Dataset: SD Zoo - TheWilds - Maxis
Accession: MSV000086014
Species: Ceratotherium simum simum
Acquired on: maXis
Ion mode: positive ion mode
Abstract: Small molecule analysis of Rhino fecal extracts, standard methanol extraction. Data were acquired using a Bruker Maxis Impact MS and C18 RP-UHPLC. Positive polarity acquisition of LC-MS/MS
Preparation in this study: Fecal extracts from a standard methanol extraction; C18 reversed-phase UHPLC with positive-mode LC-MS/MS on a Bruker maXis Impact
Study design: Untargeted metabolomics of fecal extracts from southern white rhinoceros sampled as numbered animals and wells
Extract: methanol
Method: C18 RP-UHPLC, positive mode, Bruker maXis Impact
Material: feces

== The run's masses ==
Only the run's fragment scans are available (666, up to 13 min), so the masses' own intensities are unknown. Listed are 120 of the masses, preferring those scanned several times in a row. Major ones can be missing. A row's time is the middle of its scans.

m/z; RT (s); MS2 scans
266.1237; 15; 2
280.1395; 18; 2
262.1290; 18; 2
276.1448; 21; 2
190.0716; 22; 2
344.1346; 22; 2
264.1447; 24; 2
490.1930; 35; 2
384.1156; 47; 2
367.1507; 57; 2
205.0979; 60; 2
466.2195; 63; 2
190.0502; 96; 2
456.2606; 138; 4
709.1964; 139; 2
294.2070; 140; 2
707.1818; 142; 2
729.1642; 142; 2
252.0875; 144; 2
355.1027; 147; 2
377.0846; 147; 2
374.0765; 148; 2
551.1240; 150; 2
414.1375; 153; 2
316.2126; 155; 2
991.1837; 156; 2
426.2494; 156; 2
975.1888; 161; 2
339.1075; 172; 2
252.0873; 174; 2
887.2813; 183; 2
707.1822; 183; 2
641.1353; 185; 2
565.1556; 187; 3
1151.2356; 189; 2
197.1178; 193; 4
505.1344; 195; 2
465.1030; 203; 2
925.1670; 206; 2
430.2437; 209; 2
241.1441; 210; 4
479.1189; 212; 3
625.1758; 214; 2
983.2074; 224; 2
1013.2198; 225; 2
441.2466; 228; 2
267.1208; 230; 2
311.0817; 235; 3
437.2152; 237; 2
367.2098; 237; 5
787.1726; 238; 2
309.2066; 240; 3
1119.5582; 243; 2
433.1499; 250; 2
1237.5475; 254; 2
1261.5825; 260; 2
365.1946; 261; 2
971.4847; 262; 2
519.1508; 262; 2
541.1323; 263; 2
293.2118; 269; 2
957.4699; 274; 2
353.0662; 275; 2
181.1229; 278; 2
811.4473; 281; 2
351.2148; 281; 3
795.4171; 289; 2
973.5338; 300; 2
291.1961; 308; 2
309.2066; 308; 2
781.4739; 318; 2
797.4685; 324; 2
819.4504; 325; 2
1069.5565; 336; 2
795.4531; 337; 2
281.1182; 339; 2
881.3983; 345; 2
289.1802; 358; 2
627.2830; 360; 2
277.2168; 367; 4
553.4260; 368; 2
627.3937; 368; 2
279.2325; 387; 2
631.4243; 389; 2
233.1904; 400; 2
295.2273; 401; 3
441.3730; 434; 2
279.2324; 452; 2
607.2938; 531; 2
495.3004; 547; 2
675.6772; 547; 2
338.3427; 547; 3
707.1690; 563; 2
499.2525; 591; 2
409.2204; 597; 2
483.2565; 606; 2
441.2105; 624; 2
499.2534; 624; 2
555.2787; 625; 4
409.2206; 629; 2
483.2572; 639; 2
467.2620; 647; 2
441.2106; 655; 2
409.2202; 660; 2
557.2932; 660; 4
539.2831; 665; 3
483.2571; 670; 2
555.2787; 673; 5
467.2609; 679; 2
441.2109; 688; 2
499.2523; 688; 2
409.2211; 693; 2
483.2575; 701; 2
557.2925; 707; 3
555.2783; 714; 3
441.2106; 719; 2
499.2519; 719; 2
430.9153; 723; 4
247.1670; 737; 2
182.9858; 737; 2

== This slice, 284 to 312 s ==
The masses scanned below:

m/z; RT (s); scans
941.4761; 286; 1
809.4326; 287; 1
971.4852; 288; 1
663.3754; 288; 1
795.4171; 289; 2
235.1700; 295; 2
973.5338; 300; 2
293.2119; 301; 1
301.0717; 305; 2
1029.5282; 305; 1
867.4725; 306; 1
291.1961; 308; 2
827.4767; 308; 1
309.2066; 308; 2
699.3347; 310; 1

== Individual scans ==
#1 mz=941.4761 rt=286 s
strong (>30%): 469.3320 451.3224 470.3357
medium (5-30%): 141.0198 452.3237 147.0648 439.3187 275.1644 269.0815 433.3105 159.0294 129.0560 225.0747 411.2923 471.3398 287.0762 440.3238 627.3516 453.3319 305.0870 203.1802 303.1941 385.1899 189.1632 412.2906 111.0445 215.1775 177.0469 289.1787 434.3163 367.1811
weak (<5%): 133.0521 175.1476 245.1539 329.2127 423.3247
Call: Likely formula C47H72O19 ([M+H]+, ion C47H73O19+).
Structure candidates for C47H72O19 [M+H]+, most likely first: Melilotussaponin O2, CC1OC(OC2C(OC3C(OC4CCC5(C)C(CCC6(C)C5CC=C5C7CC(C)(C(=O)O)CC(=O)C7(C)CCC56C)C4(C)CO)OC(C(=O)O)C(O)C3O)OCC(O)C2O)C(O)C(O)C1O (13%) | something else (87%)
Fragment ions: m/z 111.0445 C6H7O2+ | m/z 129.0560 C6H9O3+ | m/z 141.0198 C6H5O4+ | m/z 159.0294 C6H7O5+ | m/z 203.1802 C15H23+ | m/z 245.1539 C16H21O2+ | m/z 269.0815 C16H13O4+ | m/z 275.1644 C17H23O3+ | m/z 305.0870 C12H17O9+ | m/z 329.2127 C21H29O3+ | m/z 411.2923 C27H39O3+ | m/z 433.3105 C30H41O2+ | m/z 451.3224 C30H43O3+ | m/z 469.3320 C30H45O4+

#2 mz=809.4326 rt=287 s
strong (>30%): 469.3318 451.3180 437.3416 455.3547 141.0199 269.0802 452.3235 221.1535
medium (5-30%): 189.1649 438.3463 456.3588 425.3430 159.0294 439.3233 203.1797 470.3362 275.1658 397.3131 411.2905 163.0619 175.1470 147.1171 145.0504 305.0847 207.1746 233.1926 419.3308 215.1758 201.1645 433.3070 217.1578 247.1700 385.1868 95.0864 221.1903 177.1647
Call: Best ion formula, uncertain: C42H65O15+.
Fragment ions: m/z 95.0864 C7H11+ | m/z 141.0199 C6H5O4+ | m/z 145.0504 C6H9O4+ | m/z 147.1171 C11H15+ | m/z 159.0294 C6H7O5+ | m/z 163.0619 C6H11O5+ | m/z 177.1647 C13H21+ | m/z 189.1649 C14H21+ | m/z 201.1645 C15H21+ | m/z 203.1797 C15H23+ | m/z 207.1746 C14H23O+ | m/z 221.1903 C15H25O+ | m/z 247.1700 C16H23O2+ | m/z 275.1658 C17H23O3+ | m/z 385.1868 C19H29O8+ | m/z 397.3131 C27H41O2+ | m/z 411.2905 C27H39O3+ | m/z 425.3430 C29H45O2+ | m/z 439.3233 C29H43O3+ | m/z 455.3547 C30H47O3+ | m/z 469.3318 C30H45O4+

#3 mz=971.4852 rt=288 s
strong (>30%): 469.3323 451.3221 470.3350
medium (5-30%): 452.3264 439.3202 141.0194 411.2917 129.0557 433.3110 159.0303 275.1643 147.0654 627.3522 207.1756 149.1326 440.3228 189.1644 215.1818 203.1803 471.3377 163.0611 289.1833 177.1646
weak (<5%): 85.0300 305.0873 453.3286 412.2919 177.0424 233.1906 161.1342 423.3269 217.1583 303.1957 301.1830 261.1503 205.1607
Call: Tentatively CC1OC(OC2C(OC3C(OC4CCC5(C)C(CCC6(C)C5CC=C5C7CC(C)(C(=O)O)CC(=O)C7(C)CCC56C)C4(C)CO)OC(C(=O)O)C(O)C3O)OC(CO)C(O)C2O)C(O)C(O)C1O or a related isomer (C48H74O20, [M+H]+). Likely class: Prenol lipids.
Fragment ions: m/z 129.0557 C6H9O3+ | m/z 141.0194 C6H5O4+ | m/z 147.0654 C6H11O4+ | m/z 149.1326 C11H17+ | m/z 159.0303 C6H7O5+ | m/z 163.0611 C6H11O5+ | m/z 177.1646 C13H21+ | m/z 189.1644 C14H21+ | m/z 203.1803 C15H23+ | m/z 207.1756 C14H23O+ | m/z 305.0873 C12H17O9+ | m/z 411.2917 C27H39O3+ | m/z 433.3110 C30H41O2+ | m/z 451.3221 C30H43O3+ | m/z 469.3323 C30H45O4+

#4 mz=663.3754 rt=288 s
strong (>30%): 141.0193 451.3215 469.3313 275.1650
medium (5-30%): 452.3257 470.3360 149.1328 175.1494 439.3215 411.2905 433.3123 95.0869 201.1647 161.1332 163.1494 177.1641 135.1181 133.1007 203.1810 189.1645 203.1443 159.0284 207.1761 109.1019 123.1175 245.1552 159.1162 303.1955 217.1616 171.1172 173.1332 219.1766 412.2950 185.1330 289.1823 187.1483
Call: Likely formula C36H54O11 ([M+H]+, ion C36H55O11+).
Structure candidates for C36H54O11 [M+H]+, most likely first: CC1(C(=O)O)CC(=O)C2(C)CCC3(C)C(=CCC4C5(C)CCC(OC6OC(C(=O)O)C(O)C(O)C6O)C(C)(CO)C5CCC43C)C2C1 (11%) | something else (89%)
Fragment ions: m/z 95.0869 C7H11+ | m/z 109.1019 C8H13+ | m/z 123.1175 C9H15+ | m/z 135.1181 C10H15+ | m/z 141.0193 C6H5O4+ | m/z 149.1328 C11H17+ | m/z 161.1332 C12H17+ | m/z 163.1494 C12H19+ | m/z 171.1172 C13H15+ | m/z 173.1332 C13H17+ | m/z 175.1494 C13H19+ | m/z 177.1641 C13H21+ | m/z 185.1330 C14H17+ | m/z 187.1483 C14H19+ | m/z 189.1645 C14H21+ | m/z 201.1647 C15H21+ | m/z 203.1443 C14H19O+ | m/z 203.1810 C15H23+ | m/z 207.1761 C14H23O+ | m/z 219.1766 C15H23O+ | m/z 245.1552 C16H21O2+ | m/z 275.1650 C17H23O3+ | m/z 289.1823 C18H25O3+ | m/z 411.2905 C27H39O3+ | m/z 433.3123 C30H41O2+ | m/z 439.3215 C29H43O3+ | m/z 451.3215 C30H43O3+

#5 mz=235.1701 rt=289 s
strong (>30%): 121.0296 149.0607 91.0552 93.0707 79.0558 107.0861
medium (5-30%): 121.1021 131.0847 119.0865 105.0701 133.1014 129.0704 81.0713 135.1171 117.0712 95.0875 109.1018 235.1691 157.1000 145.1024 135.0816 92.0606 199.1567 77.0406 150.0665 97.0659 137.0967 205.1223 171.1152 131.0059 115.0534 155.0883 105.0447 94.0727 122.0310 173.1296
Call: Likely formula C15H22O2 ([M+H]+, ion C15H23O2+).
Fragment ions: m/z 91.0552 C7H7+ | m/z 93.0707 C7H9+ | m/z 97.0659 C6H9O+ | m/z 105.0701 C8H9+ | m/z 107.0861 C8H11+ | m/z 109.1018 C8H13+ | m/z 117.0712 C9H9+ | m/z 119.0865 C9H11+ | m/z 121.0296 C7H5O2+ | m/z 121.1021 C9H13+ | m/z 129.0704 C10H9+ | m/z 133.1014 C10H13+ | m/z 135.0816 C9H11O+ | m/z 135.1171 C10H15+ | m/z 137.0967 C9H13O+ loss of C6H10O | m/z 145.1024 C11H13+ loss of C4H10O2 | m/z 149.0607 C9H9O2+ loss of C6H14 | m/z 235.1691 C15H23O2+ (precursor)

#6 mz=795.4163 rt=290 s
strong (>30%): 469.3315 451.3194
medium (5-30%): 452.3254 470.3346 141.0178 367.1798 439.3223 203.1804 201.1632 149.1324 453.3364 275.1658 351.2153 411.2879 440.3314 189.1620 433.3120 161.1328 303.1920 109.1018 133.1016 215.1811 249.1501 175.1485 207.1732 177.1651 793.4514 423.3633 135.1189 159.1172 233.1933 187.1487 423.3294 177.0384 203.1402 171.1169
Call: Composition C41H63O15+; not identified further. This ion alone may not settle the call.

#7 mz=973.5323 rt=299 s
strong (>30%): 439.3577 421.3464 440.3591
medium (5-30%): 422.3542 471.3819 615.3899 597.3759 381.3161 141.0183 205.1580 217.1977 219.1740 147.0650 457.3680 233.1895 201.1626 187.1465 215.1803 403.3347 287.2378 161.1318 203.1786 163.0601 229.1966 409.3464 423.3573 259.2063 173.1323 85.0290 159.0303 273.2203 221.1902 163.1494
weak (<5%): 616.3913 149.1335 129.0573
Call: Fragments with one fitting formula: 163.1494 C12H19+, 85.0290 C4H5O2+.

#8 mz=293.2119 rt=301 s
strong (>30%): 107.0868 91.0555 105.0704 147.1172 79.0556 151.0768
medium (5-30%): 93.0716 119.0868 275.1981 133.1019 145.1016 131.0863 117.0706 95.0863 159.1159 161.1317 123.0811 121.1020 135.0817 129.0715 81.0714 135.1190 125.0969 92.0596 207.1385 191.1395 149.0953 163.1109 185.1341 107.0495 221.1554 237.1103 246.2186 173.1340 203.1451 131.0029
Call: Likely formula C18H28O3 ([M+H]+, ion C18H29O3+).
Fragment ions: m/z 79.0556 C6H7+ | m/z 91.0555 C7H7+ | m/z 95.0863 C7H11+ | m/z 105.0704 C8H9+ | m/z 107.0495 C7H7O+ | m/z 107.0868 C8H11+ | m/z 117.0706 C9H9+ | m/z 119.0868 C9H11+ | m/z 121.1020 C9H13+ | m/z 123.0811 C8H11O+ | m/z 125.0969 C8H13O+ | m/z 129.0715 C10H9+ | m/z 131.0863 C10H11+ | m/z 133.1019 C10H13+ | m/z 135.0817 C9H11O+ | m/z 145.1016 C11H13+ | m/z 147.1172 C11H15+ | m/z 151.0768 C9H11O2+ | m/z 173.1340 C13H17+ | m/z 203.1451 C14H19O+ loss of C4H10O2 | m/z 207.1385 C13H19O2+ loss of C5H10O | m/z 221.1554 C14H21O2+ loss of C4H8O

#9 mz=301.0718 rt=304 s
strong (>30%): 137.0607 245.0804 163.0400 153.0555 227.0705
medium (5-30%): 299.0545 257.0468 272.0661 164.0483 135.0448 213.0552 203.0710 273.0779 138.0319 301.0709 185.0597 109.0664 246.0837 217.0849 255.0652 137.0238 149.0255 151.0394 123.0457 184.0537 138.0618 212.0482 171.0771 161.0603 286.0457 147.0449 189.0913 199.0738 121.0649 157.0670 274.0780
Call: Composition C16H13O6+; not identified further.
Fragment ions: m/z 121.0649 C8H9O+ | m/z 123.0457 C7H7O2+ | m/z 135.0448 C8H7O2+ | m/z 137.0238 C7H5O3+ | m/z 137.0607 C8H9O2+ | m/z 138.0319 C7H6O3+• | m/z 147.0449 C9H7O2+ | m/z 151.0394 C8H7O3+ | m/z 153.0555 C8H9O3+ | m/z 161.0603 C10H9O2+ | m/z 163.0400 C9H7O3+ | m/z 164.0483 C9H8O3+• | m/z 203.0710 C12H11O3+ loss of C4H2O3 | m/z 213.0552 C13H9O3+ loss of C3H4O3 | m/z 227.0705 C14H11O3+ loss of C2H2O3 | m/z 257.0468 C14H9O5+ loss of C2H4O | m/z 273.0779 C15H13O5+ loss of CO | m/z 301.0709 C16H13O6+ (precursor)

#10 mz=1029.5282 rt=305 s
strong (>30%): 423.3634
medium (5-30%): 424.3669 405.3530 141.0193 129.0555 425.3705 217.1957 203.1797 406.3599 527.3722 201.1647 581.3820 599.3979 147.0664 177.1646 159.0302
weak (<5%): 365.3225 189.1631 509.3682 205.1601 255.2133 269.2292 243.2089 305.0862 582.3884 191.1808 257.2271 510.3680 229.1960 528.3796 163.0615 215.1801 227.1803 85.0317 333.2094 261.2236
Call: Pisumsaponin I, CC1OC(OC2C(OC3C(OC4CCC5(C)C(CCC6(C)C5CC=C5C7CC(C)(C)CC(OC(=O)CC(=O)O)C7(C)CCC56C)C4(C)CO)OC(C(=O)O)C(O)C3O)OC(CO)C(O)C2O)C(O)C(O)C1O or a close isomer (C51H80O21, [M+H]+).
Fragment ions: m/z 129.0555 C6H9O3+ | m/z 141.0193 C6H5O4+ | m/z 147.0664 C6H11O4+ | m/z 159.0302 C6H7O5+ | m/z 177.1646 C13H21+ | m/z 201.1647 C15H21+ | m/z 203.1797 C15H23+ | m/z 205.1601 C14H21O+ | m/z 217.1957 C16H25+ | m/z 255.2133 C19H27+ | m/z 365.3225 C27H41+ | m/z 405.3530 C30H45+ | m/z 423.3634 C30H47O+ | m/z 599.3979 C36H55O7+

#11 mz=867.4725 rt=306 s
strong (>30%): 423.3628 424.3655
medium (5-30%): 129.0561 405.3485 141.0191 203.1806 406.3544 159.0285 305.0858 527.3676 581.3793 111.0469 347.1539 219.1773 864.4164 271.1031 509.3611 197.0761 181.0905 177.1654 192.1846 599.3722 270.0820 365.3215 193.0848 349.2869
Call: Best ion formula, uncertain: C45H71O16+.
Fragment ions: m/z 129.0561 C6H9O3+ | m/z 141.0191 C6H5O4+ | m/z 177.1654 C13H21+ | m/z 203.1806 C15H23+ | m/z 271.1031 C9H19O9+ | m/z 365.3215 C27H41+ | m/z 423.3628 C30H47O+

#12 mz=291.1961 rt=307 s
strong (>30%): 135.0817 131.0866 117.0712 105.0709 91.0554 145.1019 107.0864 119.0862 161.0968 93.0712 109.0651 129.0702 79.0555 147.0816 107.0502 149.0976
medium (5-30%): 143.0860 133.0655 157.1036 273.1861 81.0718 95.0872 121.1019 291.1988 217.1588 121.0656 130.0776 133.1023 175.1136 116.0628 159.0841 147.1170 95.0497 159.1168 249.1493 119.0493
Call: Composition C18H27O3+; not identified further.
Fragment ions: m/z 79.0555 C6H7+ | m/z 91.0554 C7H7+ | m/z 93.0712 C7H9+ | m/z 95.0497 C6H7O+ | m/z 105.0709 C8H9+ | m/z 107.0502 C7H7O+ | m/z 107.0864 C8H11+ | m/z 109.0651 C7H9O+ | m/z 116.0628 C9H8+• | m/z 117.0712 C9H9+ | m/z 119.0493 C8H7O+ | m/z 119.0862 C9H11+ | m/z 121.0656 C8H9O+ | m/z 121.1019 C9H13+ | m/z 129.0702 C10H9+ | m/z 130.0776 C10H10+• | m/z 131.0866 C10H11+ | m/z 133.0655 C9H9O+ | m/z 133.1023 C10H13+ | m/z 135.0817 C9H11O+ | m/z 143.0860 C11H11+ | m/z 145.1019 C11H13+ | m/z 147.0816 C10H11O+ | m/z 147.1170 C11H15+ | m/z 149.0976 C10H13O+ | m/z 159.1168 C12H15+ | m/z 161.0968 C11H13O+ | m/z 175.1136 C12H15O+ | m/z 249.1493 C15H21O3+ loss of C3H6 | m/z 273.1861 C18H25O2+ loss of H2O | m/z 291.1988 C18H27O3+ (precursor)

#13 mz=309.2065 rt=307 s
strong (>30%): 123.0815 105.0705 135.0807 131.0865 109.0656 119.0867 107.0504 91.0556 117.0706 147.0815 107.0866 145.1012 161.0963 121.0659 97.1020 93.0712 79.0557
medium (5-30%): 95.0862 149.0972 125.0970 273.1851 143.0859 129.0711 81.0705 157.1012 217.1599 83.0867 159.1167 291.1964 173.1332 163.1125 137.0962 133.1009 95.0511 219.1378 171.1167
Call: Level 3: related to the [M+H-H2O]+ ion of FA 18:4+1O, CCC=CCC1C(=O)C=CC1CCCCCCCC(=O)O, with +H2O2 (+34.0055 Da). Ion formula C18H29O4+. Suggests two hydroxyls across a double bond. Treat the relationship as a lead only.
Fragment ions: m/z 81.0705 C6H9+ | m/z 91.0556 C7H7+ | m/z 93.0712 C7H9+ | m/z 95.0862 C7H11+ | m/z 105.0705 C8H9+ | m/z 107.0504 C7H7O+ | m/z 107.0866 C8H11+ | m/z 109.0656 C7H9O+ | m/z 117.0706 C9H9+ | m/z 119.0867 C9H11+ | m/z 121.0659 C8H9O+ | m/z 123.0815 C8H11O+ | m/z 129.0711 C10H9+ | m/z 131.0865 C10H11+ | m/z 135.0807 C9H11O+ | m/z 143.0859 C11H11+ | m/z 145.1012 C11H13+ | m/z 147.0815 C10H11O+ | m/z 149.0972 C10H13O+ | m/z 157.1012 C12H13+ | m/z 161.0963 C11H13O+ | m/z 163.1125 C11H15O+ | m/z 173.1332 C13H17+ | m/z 273.1851 C18H25O2+ loss of 2 H2O | m/z 291.1964 C18H27O3+ loss of H2O

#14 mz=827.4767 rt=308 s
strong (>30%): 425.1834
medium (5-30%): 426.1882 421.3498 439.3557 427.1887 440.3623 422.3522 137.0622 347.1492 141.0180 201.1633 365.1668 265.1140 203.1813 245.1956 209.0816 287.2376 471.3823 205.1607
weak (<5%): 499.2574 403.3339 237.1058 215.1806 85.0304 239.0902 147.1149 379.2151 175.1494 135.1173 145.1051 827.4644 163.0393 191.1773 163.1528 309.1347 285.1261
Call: Likely formula C43H70O15 ([M+H]+, ion C43H71O15+). A better scan would help confirm this.
Fragment ions: m/z 135.1173 C10H15+ | m/z 141.0180 C6H5O4+ | m/z 163.0393 C9H7O3+ | m/z 175.1494 C13H19+ | m/z 203.1813 C15H23+ | m/z 205.1607 C14H21O+ | m/z 209.0816 C11H13O4+ | m/z 215.1806 C16H23+ | m/z 287.2376 C20H31O+ | m/z 347.1492 C19H23O6+ | m/z 379.2151 C21H31O6+ | m/z 421.3498 C30H45O+ | m/z 425.1834 C21H29O9+ | m/z 499.2574 C25H39O10+

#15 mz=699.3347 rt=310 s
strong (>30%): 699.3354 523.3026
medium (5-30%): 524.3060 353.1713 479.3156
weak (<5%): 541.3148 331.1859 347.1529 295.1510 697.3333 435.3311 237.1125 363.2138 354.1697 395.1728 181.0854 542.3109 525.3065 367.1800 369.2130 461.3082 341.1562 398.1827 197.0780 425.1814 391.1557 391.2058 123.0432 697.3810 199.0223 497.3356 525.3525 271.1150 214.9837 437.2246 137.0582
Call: Best ion formula, uncertain: C36H52NaO12+. A better scan would help confirm this.

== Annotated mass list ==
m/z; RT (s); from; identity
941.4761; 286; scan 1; probably C47H72O19 [M+H]+
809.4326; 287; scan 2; tentatively C42H65O15+
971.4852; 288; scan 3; tentatively CC1OC(OC2C(OC3C(OC4CCC5(C)C(CCC6(C)C5CC=C5C7CC(C)(C(=O)O)CC(=O)C7(C)CCC56C)C4(C)CO)OC(C(=O)O)C(O)C3O)OC(CO)C(O)C2O)C(O)C(O)C1O or an isomer, C48H74O20 [M+H]+
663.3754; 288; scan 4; probably C36H54O11 [M+H]+
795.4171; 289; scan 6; probably C41H63O15+
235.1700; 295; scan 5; probably C15H22O2 [M+H]+
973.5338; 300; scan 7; not assigned
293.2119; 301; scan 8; probably C18H28O3 [M+H]+
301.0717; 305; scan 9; C16H13O6+
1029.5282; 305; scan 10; Pisumsaponin I or an isomer, C51H80O21 [M+H]+
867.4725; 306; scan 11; tentatively C45H71O16+
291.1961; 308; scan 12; C18H27O3+
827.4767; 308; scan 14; probably C43H70O15 [M+H]+
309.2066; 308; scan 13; C18H29O4+
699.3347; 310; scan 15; tentatively C36H52NaO12+